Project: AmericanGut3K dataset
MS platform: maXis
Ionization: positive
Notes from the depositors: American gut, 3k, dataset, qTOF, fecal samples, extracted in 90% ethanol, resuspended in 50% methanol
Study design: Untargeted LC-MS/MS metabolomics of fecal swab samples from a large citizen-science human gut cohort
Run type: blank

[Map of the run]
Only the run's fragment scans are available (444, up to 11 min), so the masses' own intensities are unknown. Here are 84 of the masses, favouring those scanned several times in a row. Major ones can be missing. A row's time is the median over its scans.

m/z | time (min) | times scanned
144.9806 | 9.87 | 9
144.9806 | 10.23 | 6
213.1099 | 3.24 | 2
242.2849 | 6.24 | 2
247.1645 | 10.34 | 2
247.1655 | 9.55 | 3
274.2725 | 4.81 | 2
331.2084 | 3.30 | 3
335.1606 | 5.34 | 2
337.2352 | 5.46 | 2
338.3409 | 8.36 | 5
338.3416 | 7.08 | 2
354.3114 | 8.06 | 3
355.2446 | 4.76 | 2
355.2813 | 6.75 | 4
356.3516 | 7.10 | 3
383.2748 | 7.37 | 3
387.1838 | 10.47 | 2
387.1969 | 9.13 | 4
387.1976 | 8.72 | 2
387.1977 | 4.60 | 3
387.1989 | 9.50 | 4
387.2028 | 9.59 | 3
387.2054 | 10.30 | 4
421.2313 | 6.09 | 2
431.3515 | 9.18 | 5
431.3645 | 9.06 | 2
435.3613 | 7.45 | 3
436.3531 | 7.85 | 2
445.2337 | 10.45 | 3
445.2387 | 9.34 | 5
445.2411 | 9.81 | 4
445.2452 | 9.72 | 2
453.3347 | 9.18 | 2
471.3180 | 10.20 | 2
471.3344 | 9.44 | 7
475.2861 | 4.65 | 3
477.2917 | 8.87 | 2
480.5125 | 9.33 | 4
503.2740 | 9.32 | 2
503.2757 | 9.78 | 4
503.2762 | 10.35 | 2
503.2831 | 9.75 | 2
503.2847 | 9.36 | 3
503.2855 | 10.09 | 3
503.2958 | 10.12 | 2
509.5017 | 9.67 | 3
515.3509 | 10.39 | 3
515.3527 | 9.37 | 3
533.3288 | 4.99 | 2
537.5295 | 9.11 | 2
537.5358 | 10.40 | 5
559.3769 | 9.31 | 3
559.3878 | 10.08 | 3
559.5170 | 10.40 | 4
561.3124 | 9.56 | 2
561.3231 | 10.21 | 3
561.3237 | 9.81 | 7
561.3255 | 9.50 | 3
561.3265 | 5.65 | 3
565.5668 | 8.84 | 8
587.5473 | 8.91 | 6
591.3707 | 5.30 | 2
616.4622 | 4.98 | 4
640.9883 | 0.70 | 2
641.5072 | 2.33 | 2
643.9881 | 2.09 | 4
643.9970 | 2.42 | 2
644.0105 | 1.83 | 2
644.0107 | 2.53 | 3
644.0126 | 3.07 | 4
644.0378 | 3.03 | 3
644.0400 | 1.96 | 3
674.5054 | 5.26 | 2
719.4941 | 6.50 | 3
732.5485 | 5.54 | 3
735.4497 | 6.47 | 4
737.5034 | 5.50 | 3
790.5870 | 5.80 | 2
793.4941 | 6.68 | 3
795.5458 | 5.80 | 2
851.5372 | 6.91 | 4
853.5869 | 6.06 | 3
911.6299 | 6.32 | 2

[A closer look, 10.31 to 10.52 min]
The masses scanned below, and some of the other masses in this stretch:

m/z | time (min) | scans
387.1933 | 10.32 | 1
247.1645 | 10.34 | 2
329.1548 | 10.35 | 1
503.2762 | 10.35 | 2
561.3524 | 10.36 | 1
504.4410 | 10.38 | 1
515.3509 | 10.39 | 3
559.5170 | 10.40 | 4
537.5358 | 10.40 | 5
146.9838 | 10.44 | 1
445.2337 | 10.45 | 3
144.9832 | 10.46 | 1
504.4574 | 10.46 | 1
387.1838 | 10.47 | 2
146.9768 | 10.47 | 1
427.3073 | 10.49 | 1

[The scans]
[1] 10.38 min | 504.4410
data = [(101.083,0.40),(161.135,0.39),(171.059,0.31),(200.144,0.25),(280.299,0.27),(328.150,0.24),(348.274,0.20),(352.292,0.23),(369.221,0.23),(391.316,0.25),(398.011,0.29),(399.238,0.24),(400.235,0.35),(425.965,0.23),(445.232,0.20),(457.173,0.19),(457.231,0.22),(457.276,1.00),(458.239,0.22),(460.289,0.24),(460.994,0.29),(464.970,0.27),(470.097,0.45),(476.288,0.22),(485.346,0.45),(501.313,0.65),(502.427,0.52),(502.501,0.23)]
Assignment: Tentative composition C32H58NO3+.

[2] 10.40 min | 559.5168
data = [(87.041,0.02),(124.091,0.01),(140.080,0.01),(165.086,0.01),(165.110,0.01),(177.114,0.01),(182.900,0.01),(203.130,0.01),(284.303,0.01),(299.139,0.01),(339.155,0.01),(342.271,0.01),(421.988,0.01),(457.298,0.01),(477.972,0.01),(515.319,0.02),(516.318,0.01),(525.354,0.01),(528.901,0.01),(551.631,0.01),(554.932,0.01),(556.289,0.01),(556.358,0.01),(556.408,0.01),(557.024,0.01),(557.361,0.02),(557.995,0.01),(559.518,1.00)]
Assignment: Tentative composition C34H68N2NaO2+. Another ion of the same compound would help confirm this.

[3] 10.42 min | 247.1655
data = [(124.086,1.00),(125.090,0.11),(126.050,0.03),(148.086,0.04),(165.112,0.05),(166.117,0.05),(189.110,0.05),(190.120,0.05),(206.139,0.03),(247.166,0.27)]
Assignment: Tentative composition C12H19N6+. This scan alone may not settle the call.
Fragment ions:
124.086: C6H10N3+
165.112: C8H13N4+
247.166: precursor

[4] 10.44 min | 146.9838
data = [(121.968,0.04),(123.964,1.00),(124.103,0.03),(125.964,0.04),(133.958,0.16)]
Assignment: Likely inorganic or metal-containing ion.

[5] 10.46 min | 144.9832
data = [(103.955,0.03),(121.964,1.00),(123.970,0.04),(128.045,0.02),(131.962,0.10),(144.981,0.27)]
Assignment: Tentative composition C5H2N2NaS+. This spectrum alone may not be enough to confirm it. Much of the strong signal is not assigned to this ion.

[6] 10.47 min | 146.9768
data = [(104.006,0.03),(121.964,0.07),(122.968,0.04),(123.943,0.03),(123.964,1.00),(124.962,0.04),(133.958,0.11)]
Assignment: Likely inorganic or metal-containing ion.

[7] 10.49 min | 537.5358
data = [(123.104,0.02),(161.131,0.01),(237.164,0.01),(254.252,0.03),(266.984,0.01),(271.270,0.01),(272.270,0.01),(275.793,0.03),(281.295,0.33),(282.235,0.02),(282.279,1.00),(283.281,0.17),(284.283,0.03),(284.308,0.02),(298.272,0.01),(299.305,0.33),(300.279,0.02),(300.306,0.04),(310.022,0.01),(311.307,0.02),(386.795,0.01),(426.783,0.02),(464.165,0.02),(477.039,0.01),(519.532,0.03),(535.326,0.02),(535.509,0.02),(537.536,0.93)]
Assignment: [M+H]+ of C34H68N2O2; a weak lead is N-[2-(hexadecanoylamino)ethyl]hexadecanamide, CCCCCCCCCCCCCCCC(=O)NCCNC(=O)CCCCCCCCCCCCCCC or something close to it. Class: Fatty Acyls.
Fragment ions:
281.295: C18H37N2+
282.279: C18H36NO+
299.305: C18H39N2O+
537.536: precursor

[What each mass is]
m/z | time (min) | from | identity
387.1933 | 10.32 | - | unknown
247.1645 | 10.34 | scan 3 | tentatively C12H19N6+
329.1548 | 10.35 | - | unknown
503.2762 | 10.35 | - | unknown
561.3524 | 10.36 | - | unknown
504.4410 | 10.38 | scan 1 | tentatively C32H58NO3+
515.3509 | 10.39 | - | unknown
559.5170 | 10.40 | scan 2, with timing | probably [M+Na]+ of the molecule that gives 537.5358 (tentatively N-[2-(hexadecanoylamino)ethyl]hexadecanamide or an isomer), usually a lab contaminant
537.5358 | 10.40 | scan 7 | tentatively N-[2-(hexadecanoylamino)ethyl]hexadecanamide or an isomer, C34H68N2O2 [M+H]+, usually a lab contaminant
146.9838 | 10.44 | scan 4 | probably an inorganic or metal-containing ion
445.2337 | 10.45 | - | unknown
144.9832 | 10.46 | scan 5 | tentatively C5H2N2NaS+ (the spectrum may be mixed)
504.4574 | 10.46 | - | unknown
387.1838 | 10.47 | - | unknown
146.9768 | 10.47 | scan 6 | probably an inorganic or metal-containing ion
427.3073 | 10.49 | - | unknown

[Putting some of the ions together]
- At 10.40 min, 2 masses probably come from one molecule, tentatively N-[2-(hexadecanoylamino)ethyl]hexadecanamide or an isomer (C34H68N2O2), usually a lab contaminant: 537.5358 [M+H]+ and 559.5170 [M+Na]+.